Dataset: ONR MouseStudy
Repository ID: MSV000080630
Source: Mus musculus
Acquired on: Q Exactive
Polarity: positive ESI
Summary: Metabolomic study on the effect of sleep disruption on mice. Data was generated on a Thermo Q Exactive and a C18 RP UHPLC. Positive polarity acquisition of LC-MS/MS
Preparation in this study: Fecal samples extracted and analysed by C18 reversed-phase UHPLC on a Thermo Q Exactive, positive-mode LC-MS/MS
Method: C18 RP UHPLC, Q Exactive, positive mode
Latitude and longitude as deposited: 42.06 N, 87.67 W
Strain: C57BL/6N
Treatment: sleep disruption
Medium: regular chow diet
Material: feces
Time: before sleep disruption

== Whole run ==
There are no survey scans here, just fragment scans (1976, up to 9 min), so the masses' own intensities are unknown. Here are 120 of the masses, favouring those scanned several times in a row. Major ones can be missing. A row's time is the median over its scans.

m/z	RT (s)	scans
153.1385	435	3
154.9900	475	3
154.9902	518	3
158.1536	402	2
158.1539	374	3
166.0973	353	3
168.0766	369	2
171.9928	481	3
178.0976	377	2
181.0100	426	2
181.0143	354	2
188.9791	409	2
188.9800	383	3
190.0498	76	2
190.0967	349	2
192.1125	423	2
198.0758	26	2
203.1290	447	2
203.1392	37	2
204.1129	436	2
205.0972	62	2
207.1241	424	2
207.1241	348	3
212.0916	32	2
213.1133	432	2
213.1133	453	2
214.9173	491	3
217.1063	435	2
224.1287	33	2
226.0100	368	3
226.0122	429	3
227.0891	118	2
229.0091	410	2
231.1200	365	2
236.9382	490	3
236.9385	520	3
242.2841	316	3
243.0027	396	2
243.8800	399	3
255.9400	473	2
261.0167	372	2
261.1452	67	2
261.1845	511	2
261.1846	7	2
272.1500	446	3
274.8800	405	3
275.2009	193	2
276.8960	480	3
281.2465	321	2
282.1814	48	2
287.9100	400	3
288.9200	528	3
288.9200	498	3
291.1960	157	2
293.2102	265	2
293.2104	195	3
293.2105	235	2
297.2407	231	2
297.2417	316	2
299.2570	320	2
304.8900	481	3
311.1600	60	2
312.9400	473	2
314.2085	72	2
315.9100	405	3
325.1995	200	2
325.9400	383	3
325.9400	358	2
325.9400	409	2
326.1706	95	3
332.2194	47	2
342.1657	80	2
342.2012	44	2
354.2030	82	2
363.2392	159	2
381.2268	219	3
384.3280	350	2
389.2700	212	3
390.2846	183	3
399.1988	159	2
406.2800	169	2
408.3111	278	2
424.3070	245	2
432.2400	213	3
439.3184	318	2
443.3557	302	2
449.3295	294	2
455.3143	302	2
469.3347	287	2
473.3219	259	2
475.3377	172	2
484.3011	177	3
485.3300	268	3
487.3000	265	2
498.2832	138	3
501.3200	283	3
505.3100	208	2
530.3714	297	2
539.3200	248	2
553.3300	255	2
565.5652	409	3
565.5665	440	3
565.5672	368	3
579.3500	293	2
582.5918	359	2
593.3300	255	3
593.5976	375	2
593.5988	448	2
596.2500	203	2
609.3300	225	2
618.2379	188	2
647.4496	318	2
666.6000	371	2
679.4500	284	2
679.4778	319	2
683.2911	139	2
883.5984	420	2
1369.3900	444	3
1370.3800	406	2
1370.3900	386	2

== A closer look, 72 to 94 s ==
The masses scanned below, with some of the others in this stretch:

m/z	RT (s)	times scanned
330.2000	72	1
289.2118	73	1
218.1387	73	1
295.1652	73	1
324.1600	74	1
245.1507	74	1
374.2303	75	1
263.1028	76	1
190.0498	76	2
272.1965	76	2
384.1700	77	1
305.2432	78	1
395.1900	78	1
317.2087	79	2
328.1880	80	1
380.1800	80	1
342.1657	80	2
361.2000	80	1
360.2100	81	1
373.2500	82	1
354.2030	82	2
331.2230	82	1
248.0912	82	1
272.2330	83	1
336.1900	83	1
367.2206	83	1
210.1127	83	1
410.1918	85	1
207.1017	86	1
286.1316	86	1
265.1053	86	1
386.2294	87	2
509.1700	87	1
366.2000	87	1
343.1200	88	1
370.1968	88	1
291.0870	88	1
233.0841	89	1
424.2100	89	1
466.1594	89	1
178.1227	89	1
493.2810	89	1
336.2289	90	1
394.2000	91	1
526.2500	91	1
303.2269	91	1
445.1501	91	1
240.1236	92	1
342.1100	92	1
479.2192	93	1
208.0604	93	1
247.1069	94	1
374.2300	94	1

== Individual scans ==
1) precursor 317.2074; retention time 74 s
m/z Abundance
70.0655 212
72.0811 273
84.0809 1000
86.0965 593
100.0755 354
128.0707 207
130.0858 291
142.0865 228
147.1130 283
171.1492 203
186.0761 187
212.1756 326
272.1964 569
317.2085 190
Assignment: C15H29N2O5+; most likely C15H28N2O5 as [M+H]+. No structure assigned. A better scan would help confirm this. Estimated probability 0.82.
Fragment ions:
- m/z 70.0655 C4H8N+
- m/z 72.0811 C4H10N+
- m/z 84.0809 C5H10N+
- m/z 86.0965 C5H12N+
- m/z 100.0755 C5H10NO+
- m/z 128.0707 C6H10NO2+
- m/z 130.0858 C6H12NO2+
- m/z 142.0865 C7H12NO2+
- m/z 147.1130 C6H15N2O2+
- m/z 171.1492 C9H19N2O+
- m/z 186.0761 C8H12NO4+
- m/z 317.2085 C15H29N2O5+ (precursor)

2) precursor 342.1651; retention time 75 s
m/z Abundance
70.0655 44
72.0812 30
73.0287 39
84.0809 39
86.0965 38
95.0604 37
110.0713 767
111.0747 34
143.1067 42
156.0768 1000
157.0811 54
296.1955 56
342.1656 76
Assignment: Formula candidates: C15H24N3O6+, score 0.41.

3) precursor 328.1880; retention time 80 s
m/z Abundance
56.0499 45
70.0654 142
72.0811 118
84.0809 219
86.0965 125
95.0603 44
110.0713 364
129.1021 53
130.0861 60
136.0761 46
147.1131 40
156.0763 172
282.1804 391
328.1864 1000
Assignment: C15H26N3O5+; most likely C15H25N3O5 as [M+H]+. No structure assigned. Estimated probability 0.88. Class: Carboxylic acids and derivatives.
Possible structures for C15H25N3O5 [M+H]+ (probability):
- O=C(CCCCCCC(O)CO)NC(Cc1cnc[nH]1)C(=O)O (in silico): 0.11
- other: 0.89
Fragment ions:
- m/z 56.0499 C3H6N+
- m/z 70.0654 C4H8N+
- m/z 72.0811 C4H10N+
- m/z 84.0809 C5H10N+
- m/z 86.0965 C5H12N+
- m/z 95.0603 C5H7N2+
- m/z 110.0713 C5H8N3+
- m/z 129.1021 C6H13N2O+
- m/z 130.0861 C6H12NO2+
- m/z 136.0761 C8H10NO+
- m/z 147.1131 C6H15N2O2+
- m/z 156.0763 C6H10N3O2+
- m/z 282.1804 C14H24N3O3+ loss of CH2O2
- m/z 328.1864 C15H26N3O5+ (precursor)

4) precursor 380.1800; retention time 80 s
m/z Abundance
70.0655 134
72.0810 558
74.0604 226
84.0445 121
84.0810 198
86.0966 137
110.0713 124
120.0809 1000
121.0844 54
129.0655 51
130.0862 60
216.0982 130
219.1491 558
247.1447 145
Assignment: [M+H]+ of C18H25N3O6; a weak lead is Val-Phe-Asp, CC(C)C(N)C(=O)NC(Cc1ccccc1)C(=O)NC(CC(=O)O)C(=O)O or something close to it. Estimated probability 0.61. Class: Polypeptides.
Fragment ions:
- m/z 70.0655 C4H8N+
- m/z 72.0810 C4H10N+
- m/z 74.0604 C3H8NO+
- m/z 84.0445 C4H6NO+
- m/z 84.0810 C5H10N+
- m/z 86.0966 C5H12N+
- m/z 110.0713 C5H8N3+
- m/z 120.0809 C8H10N+
- m/z 129.0655 C5H9N2O2+
- m/z 130.0862 C6H12NO2+
- m/z 216.0982 C8H14N3O4+
- m/z 219.1491 C13H19N2O+
- m/z 247.1447 C14H19N2O2+

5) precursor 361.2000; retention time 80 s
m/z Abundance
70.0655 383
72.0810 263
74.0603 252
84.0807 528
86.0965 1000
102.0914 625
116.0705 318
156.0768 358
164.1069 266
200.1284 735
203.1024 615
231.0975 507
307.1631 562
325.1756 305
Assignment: Tentative composition C17H25N6O3+. This spectrum alone may not be enough to confirm it. Estimated probability 0.68.
Possible structures for C17H24N6O3 [M+H]+ (probability):
- tryptophylarginine, NC(N)=NCCCC(NC(=O)C(N)Cc1c[nH]c2ccccc12)C(=O)O: 0.35
- N=C(N)NCCCC(N)C(=O)NC(Cc1c[nH]c2ccccc12)C(=O)O: 0.06
- other: 0.59
Fragment ions:
- m/z 70.0655 C4H8N+
- m/z 72.0810 C4H10N+
- m/z 74.0603 C3H8NO+
- m/z 84.0807 C5H10N+
- m/z 86.0965 C5H12N+
- m/z 102.0914 C5H12NO+
- m/z 116.0705 C5H10NO2+
- m/z 156.0768 C6H10N3O2+
- m/z 164.1069 C10H14NO+
- m/z 200.1284 C10H18NO3+
- m/z 231.0975 C10H11N6O+
- m/z 307.1631 C14H21N5O3+•
- m/z 325.1756 C17H21N6O+ loss of 2 H2O

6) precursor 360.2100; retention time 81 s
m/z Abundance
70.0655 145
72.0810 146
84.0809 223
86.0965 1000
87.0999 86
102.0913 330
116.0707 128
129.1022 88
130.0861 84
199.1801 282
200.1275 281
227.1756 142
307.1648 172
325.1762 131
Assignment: [M+H]+ of C16H29N3O6; a weak lead is Leu-Ile-Asp, CCC(C)C(NC(=O)C(N)CC(C)C)C(=O)NC(CC(=O)O)C(=O)O or something close to it. Estimated probability 0.51.
Fragment ions:
- m/z 70.0655 C4H8N+
- m/z 72.0810 C4H10N+
- m/z 84.0809 C5H10N+
- m/z 86.0965 C5H12N+
- m/z 102.0913 C5H12NO+
- m/z 116.0707 C5H10NO2+
- m/z 129.1022 C6H13N2O+
- m/z 130.0861 C6H12NO2+
- m/z 199.1801 C11H23N2O+
- m/z 200.1275 C10H18NO3+
- m/z 227.1756 C12H23N2O2+
- m/z 307.1648 C16H23N2O4+ loss of 2 H2O + NH3
- m/z 325.1762 C16H25N2O5+ loss of H2O + NH3

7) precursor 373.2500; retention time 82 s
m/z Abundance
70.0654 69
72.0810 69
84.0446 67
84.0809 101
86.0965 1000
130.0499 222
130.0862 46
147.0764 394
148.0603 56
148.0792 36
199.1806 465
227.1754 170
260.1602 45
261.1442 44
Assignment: Low-mass fragments fit 130.0499 C5H8NO3+, 86.0965 C5H12N+, 84.0809 C5H10N+, 84.0446 C4H6NO+, 72.0810 C4H10N+, 70.0654 C4H8N+. Often a marker: 86.0965 (leucine or isoleucine immonium); isomers are possible.

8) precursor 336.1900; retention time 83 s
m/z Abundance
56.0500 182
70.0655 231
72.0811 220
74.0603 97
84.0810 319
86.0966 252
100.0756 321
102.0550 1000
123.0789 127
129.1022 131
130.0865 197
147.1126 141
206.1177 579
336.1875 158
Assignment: Formula candidates: C17H26N3O4+, score 0.09. Low-mass fragments fit 102.0550 C4H8NO2+, 86.0966 C5H12N+, 84.0810 C5H10N+, 74.0603 C3H8NO+, 72.0811 C4H10N+, 70.0655 C4H8N+, 56.0500 C3H6N+. Often a marker: 86.0966 (leucine or isoleucine immonium), 84.0810 (lysine or pipecolate immonium), 70.0655 (proline immonium); isomers are possible.

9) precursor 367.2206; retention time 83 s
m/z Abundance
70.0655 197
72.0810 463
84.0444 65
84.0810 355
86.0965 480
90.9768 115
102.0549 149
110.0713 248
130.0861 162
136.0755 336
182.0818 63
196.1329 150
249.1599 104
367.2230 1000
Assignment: Formula candidates: C19H31N2O5+, score 0.08. Low-mass fragments fit 102.0549 C4H8NO2+, 86.0965 C5H12N+, 84.0810 C5H10N+, 84.0444 C4H6NO+, 72.0810 C4H10N+, 70.0655 C4H8N+. Often a marker: 86.0965 (leucine or isoleucine immonium), 84.0810 (lysine or pipecolate immonium), 70.0655 (proline immonium); isomers are possible.

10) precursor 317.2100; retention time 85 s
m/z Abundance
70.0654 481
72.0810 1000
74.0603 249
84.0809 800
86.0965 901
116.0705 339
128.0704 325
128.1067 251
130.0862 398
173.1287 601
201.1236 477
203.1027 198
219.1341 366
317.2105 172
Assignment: Low-mass fragments fit 116.0705 C5H10NO2+, 86.0965 C5H12N+, 84.0809 C5H10N+, 74.0603 C3H8NO+, 72.0810 C4H10N+, 70.0654 C4H8N+. Often a marker: 86.0965 (leucine or isoleucine immonium), 84.0809 (lysine or pipecolate immonium), 70.0654 (proline immonium); isomers are possible.

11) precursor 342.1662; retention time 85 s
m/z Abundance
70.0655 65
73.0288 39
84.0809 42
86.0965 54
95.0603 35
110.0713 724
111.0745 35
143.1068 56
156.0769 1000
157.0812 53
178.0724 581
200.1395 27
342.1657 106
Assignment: Formula candidates: C15H24N3O6+, score 0.86. Top candidate: [M+H]+ of C15H23N3O6. Assuming C15H24N3O6+: peaks explained: 178.0724 C6H12NO5+, 156.0769 C6H10N3O2+, 143.1068 C8H15O2+, 110.0713 C5H8N3+, 86.0965 C5H12N+, 84.0809 C5H10N+, 70.0655 C4H8N+.

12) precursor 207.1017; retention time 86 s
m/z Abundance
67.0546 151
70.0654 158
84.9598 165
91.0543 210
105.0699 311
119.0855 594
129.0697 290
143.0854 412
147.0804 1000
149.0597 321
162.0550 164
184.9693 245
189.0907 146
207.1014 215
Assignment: Mass differences fit H2O to 189.0907, C2H4O2 to 147.0804, CH2O2 + H2O to 143.0854. Low-mass fragments fit 143.0854 C11H11+, 129.0697 C10H9+, 119.0855 C9H11+, 105.0699 C8H9+, 91.0543 C7H7+, 70.0654 C4H8N+, 67.0546 C5H7+. Often a marker: 91.0543 (benzyl or tropylium), 70.0654 (proline immonium); isomers are possible.

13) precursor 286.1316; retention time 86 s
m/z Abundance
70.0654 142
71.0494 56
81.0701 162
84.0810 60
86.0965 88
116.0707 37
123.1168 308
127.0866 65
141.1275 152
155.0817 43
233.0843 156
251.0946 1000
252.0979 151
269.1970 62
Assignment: Tentative composition C10H24NO6S+. Estimated probability 0.70.
Fragment ions:
- m/z 71.0494 C4H7O+
- m/z 81.0701 C6H9+
- m/z 123.1168 C9H15+
- m/z 141.1275 C9H17O+
- m/z 233.0843 C10H17O4S+ loss of 2 H2O + NH3
- m/z 251.0946 C10H19O5S+ loss of H2O + NH3

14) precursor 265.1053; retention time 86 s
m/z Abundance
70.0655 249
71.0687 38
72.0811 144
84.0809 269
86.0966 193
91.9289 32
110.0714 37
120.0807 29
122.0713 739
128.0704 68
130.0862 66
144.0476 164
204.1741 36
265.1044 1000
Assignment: Formula candidates: C8H18N4O4P+, score 0.08. Low-mass fragments fit 86.0966 C5H12N+, 84.0809 C5H10N+, 72.0811 C4H10N+, 70.0655 C4H8N+. Often a marker: 86.0966 (leucine or isoleucine immonium), 84.0809 (lysine or pipecolate immonium), 70.0655 (proline immonium); isomers are possible.

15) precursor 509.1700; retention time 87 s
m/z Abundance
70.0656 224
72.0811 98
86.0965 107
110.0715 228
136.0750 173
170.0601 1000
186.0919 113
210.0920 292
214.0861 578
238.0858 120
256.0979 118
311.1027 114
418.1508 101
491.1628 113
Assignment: Formula candidates: C30H25N2O6+, score 0.26; C22H29N4O8S+, score 0.12. Low-mass fragments fit 86.0965 C5H12N+, 72.0811 C4H10N+, 70.0656 C4H8N+. Often a marker: 70.0656 (proline immonium); isomers are possible.

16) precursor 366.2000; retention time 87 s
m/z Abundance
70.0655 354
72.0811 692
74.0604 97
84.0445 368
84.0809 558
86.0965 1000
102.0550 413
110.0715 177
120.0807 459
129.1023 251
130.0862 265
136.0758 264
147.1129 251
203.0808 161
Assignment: Tentative composition C18H28N3O5+. Estimated probability 0.56.
Fragment ions:
- m/z 70.0655 C4H8N+
- m/z 72.0811 C4H10N+
- m/z 74.0604 C3H8NO+
- m/z 84.0445 C4H6NO+
- m/z 84.0809 C5H10N+
- m/z 86.0965 C5H12N+
- m/z 102.0550 C4H8NO2+
- m/z 110.0715 C5H8N3+
- m/z 120.0807 C8H10N+
- m/z 129.1023 C6H13N2O+
- m/z 130.0862 C6H12NO2+
- m/z 136.0758 C8H10NO+
- m/z 147.1129 C6H15N2O2+
- m/z 203.0808 C11H11N2O2+

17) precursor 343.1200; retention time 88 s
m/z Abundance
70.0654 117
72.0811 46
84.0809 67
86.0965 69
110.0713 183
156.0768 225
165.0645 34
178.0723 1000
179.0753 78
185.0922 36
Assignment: Low-mass fragments fit 86.0965 C5H12N+, 84.0809 C5H10N+, 70.0654 C4H8N+.

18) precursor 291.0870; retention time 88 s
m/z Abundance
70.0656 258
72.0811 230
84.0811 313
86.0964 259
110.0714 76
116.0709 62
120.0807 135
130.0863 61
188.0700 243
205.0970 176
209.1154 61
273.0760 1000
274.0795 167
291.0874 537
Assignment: Mass differences fit H2O to 273.0760. Low-mass fragments fit 120.0807 C8H10N+, 116.0709 C5H10NO2+, 86.0964 C5H12N+, 84.0811 C5H10N+, 72.0811 C4H10N+, 70.0656 C4H8N+. Often a marker: 86.0964 (leucine or isoleucine immonium), 84.0811 (lysine or pipecolate immonium), 70.0656 (proline immonium); isomers are possible.

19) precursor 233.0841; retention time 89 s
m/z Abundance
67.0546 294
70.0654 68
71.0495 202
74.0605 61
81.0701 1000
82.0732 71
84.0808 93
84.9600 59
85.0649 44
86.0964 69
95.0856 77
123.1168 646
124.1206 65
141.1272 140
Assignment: Formula candidates: C10H17O4S+, score 0.40. Low-mass fragments fit 123.1168 C9H15+, 95.0856 C7H11+, 81.0701 C6H9+, 67.0546 C5H7+.

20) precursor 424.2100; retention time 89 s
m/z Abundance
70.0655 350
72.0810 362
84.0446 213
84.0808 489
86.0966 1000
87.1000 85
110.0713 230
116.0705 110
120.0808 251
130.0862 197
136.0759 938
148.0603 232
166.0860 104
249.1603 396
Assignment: [M+H]+ of C20H29N3O7; a weak lead is Ile-Tyr-Glu, CCC(C)C(N)C(=O)NC(Cc1ccc(O)cc1)C(=O)NC(CCC(=O)O)C(=O)O or something close to it. Estimated probability 0.52. Class: Polypeptides.
Possible structures for C20H29N3O7 [M+H]+ (probability):
- Ile-Tyr-Glu, CCC(C)C(N)C(=O)NC(Cc1ccc(O)cc1)C(=O)NC(CCC(=O)O)C(=O)O: 0.43
- Leu-Tyr-Glu, CC(C)CC(N)C(=O)NC(Cc1ccc(O)cc1)C(=O)NC(CCC(=O)O)C(=O)O: 0.07
- other: 0.50
Fragment ions:
- m/z 70.0655 C4H8N+
- m/z 72.0810 C4H10N+
- m/z 84.0446 C4H6NO+
- m/z 84.0808 C5H10N+
- m/z 86.0966 C5H12N+
- m/z 110.0713 C5H8N3+
- m/z 116.0705 C5H10NO2+
- m/z 120.0808 C8H10N+
- m/z 130.0862 C6H12NO2+
- m/z 136.0759 C8H10NO+
- m/z 148.0603 C5H10NO4+
- m/z 166.0860 C9H12NO2+
- m/z 249.1603 C14H21N2O2+

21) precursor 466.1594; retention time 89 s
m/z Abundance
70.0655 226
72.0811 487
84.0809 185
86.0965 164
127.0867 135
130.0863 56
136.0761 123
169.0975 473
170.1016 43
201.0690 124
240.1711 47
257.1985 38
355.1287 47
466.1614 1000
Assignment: Formula candidates: C24H24N3O7+, score 0.09. Low-mass fragments fit 86.0965 C5H12N+, 84.0809 C5H10N+, 72.0811 C4H10N+, 70.0655 C4H8N+. Often a marker: 86.0965 (leucine or isoleucine immonium), 84.0809 (lysine or pipecolate immonium), 70.0655 (proline immonium); isomers are possible.

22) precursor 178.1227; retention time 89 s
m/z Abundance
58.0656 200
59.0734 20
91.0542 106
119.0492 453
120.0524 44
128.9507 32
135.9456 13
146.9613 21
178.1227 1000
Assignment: The ion is C11H16NO+. Estimated probability 1.00. Class: Benzene and substituted derivatives.
Possible structures for C11H16NO [M]+ (probability):
- (3-formylphenyl)methyl-trimethylazanium, C[N+](C)(C)Cc1cccc(C=O)c1: 0.34
- (2-formylphenyl)methyl-trimethylazanium, C[N+](C)(C)Cc1ccccc1C=O: 0.27
- trimethyl(phenacyl)azanium, C[N+](C)(C)CC(=O)c1ccccc1: 0.16
- (4-formylphenyl)methyl-trimethylazanium, C[N+](C)(C)Cc1ccc(C=O)cc1: 0.04
- other: 0.19
Fragment ions:
- m/z 58.0656 C3H8N+
- m/z 91.0542 C7H7+ loss of C4H9NO
- m/z 119.0492 C8H7O+ loss of C3H9N
- m/z 178.1227 C11H16NO+ (precursor)

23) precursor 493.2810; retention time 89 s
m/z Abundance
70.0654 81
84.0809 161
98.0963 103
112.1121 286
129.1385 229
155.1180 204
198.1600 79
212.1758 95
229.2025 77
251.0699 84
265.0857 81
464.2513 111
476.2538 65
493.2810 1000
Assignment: [M+H]+ of C28H36N4O4; a weak lead is O=C1CC2NCCCNCCCCN(CCCN1)C(=O)C1c3c(cccc32)OC1c1ccc(O)cc1 or something close to it. Estimated probability 0.51.
Fragment ions:
- m/z 70.0654 C4H8N+
- m/z 84.0809 C5H10N+
- m/z 98.0963 C6H12N+
- m/z 112.1121 C7H14N+
- m/z 129.1385 C7H17N2+
- m/z 155.1180 C8H15N2O+
- m/z 198.1600 C10H20N3O+
- m/z 212.1758 C11H22N3O+
- m/z 229.2025 C11H25N4O+
- m/z 251.0699 C16H11O3+
- m/z 265.0857 C17H13O3+
- m/z 464.2513 C27H34N3O4+ loss of CH3N
- m/z 476.2538 C28H34N3O4+ loss of NH3
- m/z 493.2810 C28H37N4O4+ (precursor)

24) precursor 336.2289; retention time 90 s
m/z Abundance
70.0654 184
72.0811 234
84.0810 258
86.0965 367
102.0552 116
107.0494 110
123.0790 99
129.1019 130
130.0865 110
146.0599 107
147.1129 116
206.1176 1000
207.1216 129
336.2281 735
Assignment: C18H30N3O3+; most likely C18H29N3O3 as [M+H]+. No structure assigned. Estimated probability 0.74.
Possible structures for C18H29N3O3 [M+H]+ (probability):
- CC(=O)NCCCCNCCCNC(=O)CCc1ccc(O)cc1 (in silico): 0.15
- CC(=O)NCCCNCCCCNC(=O)CCc1ccc(O)cc1 (in silico): 0.03
- other: 0.82
Fragment ions:
- m/z 70.0654 C4H8N+
- m/z 72.0811 C4H10N+
- m/z 84.0810 C5H10N+
- m/z 86.0965 C5H12N+
- m/z 102.0552 C4H8NO2+
- m/z 107.0494 C7H7O+
- m/z 129.1019 C6H13N2O+
- m/z 130.0865 C6H12NO2+
- m/z 146.0599 C9H8NO+
- m/z 147.1129 C6H15N2O2+
- m/z 206.1176 C12H16NO2+
- m/z 336.2281 C18H30N3O3+ (precursor)

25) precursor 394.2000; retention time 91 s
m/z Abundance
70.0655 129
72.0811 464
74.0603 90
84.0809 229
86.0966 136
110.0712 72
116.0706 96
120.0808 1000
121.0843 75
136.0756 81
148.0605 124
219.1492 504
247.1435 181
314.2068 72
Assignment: Formula candidates: C16H32N3O6S+, score 0.11. Low-mass fragments fit 120.0808 C8H10N+, 116.0706 C5H10NO2+, 86.0966 C5H12N+, 84.0809 C5H10N+, 74.0603 C3H8NO+, 72.0811 C4H10N+, 70.0655 C4H8N+. Often a marker: 120.0808 (phenylalanine immonium), 84.0809 (lysine or pipecolate immonium); isomers are possible.

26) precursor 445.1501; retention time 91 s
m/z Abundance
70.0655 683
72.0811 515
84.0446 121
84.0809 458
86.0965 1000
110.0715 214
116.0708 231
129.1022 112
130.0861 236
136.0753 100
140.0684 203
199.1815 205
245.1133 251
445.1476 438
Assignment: Low-mass fragments fit 116.0708 C5H10NO2+, 86.0965 C5H12N+, 84.0809 C5H10N+, 84.0446 C4H6NO+, 72.0811 C4H10N+, 70.0655 C4H8N+. Often a marker: 86.0965 (leucine or isoleucine immonium), 84.0809 (lysine or pipecolate immonium), 70.0655 (proline immonium); isomers are possible.

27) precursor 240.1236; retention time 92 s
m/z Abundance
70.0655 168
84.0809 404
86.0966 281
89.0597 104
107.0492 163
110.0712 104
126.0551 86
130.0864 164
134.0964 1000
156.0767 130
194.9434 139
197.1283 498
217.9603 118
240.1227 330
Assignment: C12H18NO4+; most likely C12H17NO4 as [M+H]+. No structure assigned. A better scan would help confirm this. Estimated probability 0.81.
Fragment ions:
- m/z 70.0655 C4H8N+
- m/z 84.0809 C5H10N+
- m/z 86.0966 C5H12N+
- m/z 89.0597 C4H9O2+
- m/z 107.0492 C7H7O+
- m/z 126.0551 C6H8NO2+
- m/z 130.0864 C6H12NO2+
- m/z 134.0964 C9H12N+
- m/z 240.1227 C12H18NO4+ (precursor)

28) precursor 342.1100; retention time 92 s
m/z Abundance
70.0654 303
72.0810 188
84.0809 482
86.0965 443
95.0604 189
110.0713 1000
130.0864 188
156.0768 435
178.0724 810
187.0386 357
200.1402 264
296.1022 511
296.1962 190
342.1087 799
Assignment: C17H16N3O5+; most likely C17H15N3O5 as [M+H]+. No structure assigned. Estimated probability 0.73.
Fragment ions:
- m/z 70.0654 C4H8N+
- m/z 84.0809 C5H10N+
- m/z 95.0604 C5H7N2+
- m/z 110.0713 C5H8N3+
- m/z 156.0768 C6H10N3O2+
- m/z 178.0724 C9H10N2O2+•
- m/z 187.0386 C11H7O3+
- m/z 296.1022 C16H14N3O3+ loss of CH2O2
- m/z 342.1087 C17H16N3O5+ (precursor)

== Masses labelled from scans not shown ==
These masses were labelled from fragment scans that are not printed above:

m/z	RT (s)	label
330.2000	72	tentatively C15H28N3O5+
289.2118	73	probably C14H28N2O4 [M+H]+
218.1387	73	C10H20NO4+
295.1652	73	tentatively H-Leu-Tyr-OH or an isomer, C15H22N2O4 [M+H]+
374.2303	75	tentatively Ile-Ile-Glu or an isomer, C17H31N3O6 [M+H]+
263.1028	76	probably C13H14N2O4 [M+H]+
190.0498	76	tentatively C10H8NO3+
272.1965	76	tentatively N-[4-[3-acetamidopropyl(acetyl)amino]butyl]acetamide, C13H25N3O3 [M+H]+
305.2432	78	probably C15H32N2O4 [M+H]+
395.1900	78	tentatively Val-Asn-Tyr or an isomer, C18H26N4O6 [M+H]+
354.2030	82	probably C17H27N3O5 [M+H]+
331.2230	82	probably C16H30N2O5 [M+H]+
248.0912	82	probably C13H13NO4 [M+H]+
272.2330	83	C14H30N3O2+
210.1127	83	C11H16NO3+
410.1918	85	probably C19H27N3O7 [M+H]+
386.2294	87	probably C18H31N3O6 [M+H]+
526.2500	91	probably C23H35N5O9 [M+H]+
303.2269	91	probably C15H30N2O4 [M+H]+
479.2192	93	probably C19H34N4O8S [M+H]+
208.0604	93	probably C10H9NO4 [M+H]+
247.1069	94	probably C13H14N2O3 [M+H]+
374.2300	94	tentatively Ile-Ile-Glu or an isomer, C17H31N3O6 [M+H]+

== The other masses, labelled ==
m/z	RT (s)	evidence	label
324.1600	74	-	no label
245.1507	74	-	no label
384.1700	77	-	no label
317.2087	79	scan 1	probably C15H28N2O5 [M+H]+
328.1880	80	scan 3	probably C15H25N3O5 [M+H]+
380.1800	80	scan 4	tentatively Val-Phe-Asp or an isomer, C18H25N3O6 [M+H]+
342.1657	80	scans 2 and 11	no label
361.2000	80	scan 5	tentatively C17H25N6O3+
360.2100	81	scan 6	tentatively Leu-Ile-Asp or an isomer, C16H29N3O6 [M+H]+
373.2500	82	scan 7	no label
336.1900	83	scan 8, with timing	probably [M+H-H2O]+ of the molecule that gives 354.2030 (C17H27N3O5)
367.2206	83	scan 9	no label
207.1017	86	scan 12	no label
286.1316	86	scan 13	tentatively C10H24NO6S+
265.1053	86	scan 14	no label
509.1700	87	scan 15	no label
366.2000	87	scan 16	tentatively C18H28N3O5+
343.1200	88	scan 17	no label
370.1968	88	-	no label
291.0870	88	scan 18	no label
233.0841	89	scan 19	no label
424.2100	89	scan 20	tentatively Ile-Tyr-Glu or an isomer, C20H29N3O7 [M+H]+
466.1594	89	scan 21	no label
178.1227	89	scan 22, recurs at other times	C11H16NO+ (perhaps background, or a peak's tail)
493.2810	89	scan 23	tentatively O=C1CC2NCCCNCCCCN(CCCN1)C(=O)C1c3c(cccc32)OC1c1ccc(O)cc1 or an isomer, C28H36N4O4 [M+H]+
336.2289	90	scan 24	probably C18H29N3O3 [M+H]+
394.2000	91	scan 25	no label
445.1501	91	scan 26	no label
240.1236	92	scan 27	probably C12H17NO4 [M+H]+
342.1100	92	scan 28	probably C17H15N3O5 [M+H]+

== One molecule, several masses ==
- At 82 s, 2 masses probably come from one molecule, C17H27N3O5: 354.2030 [M+H]+ and 336.1900 [M+H-H2O]+.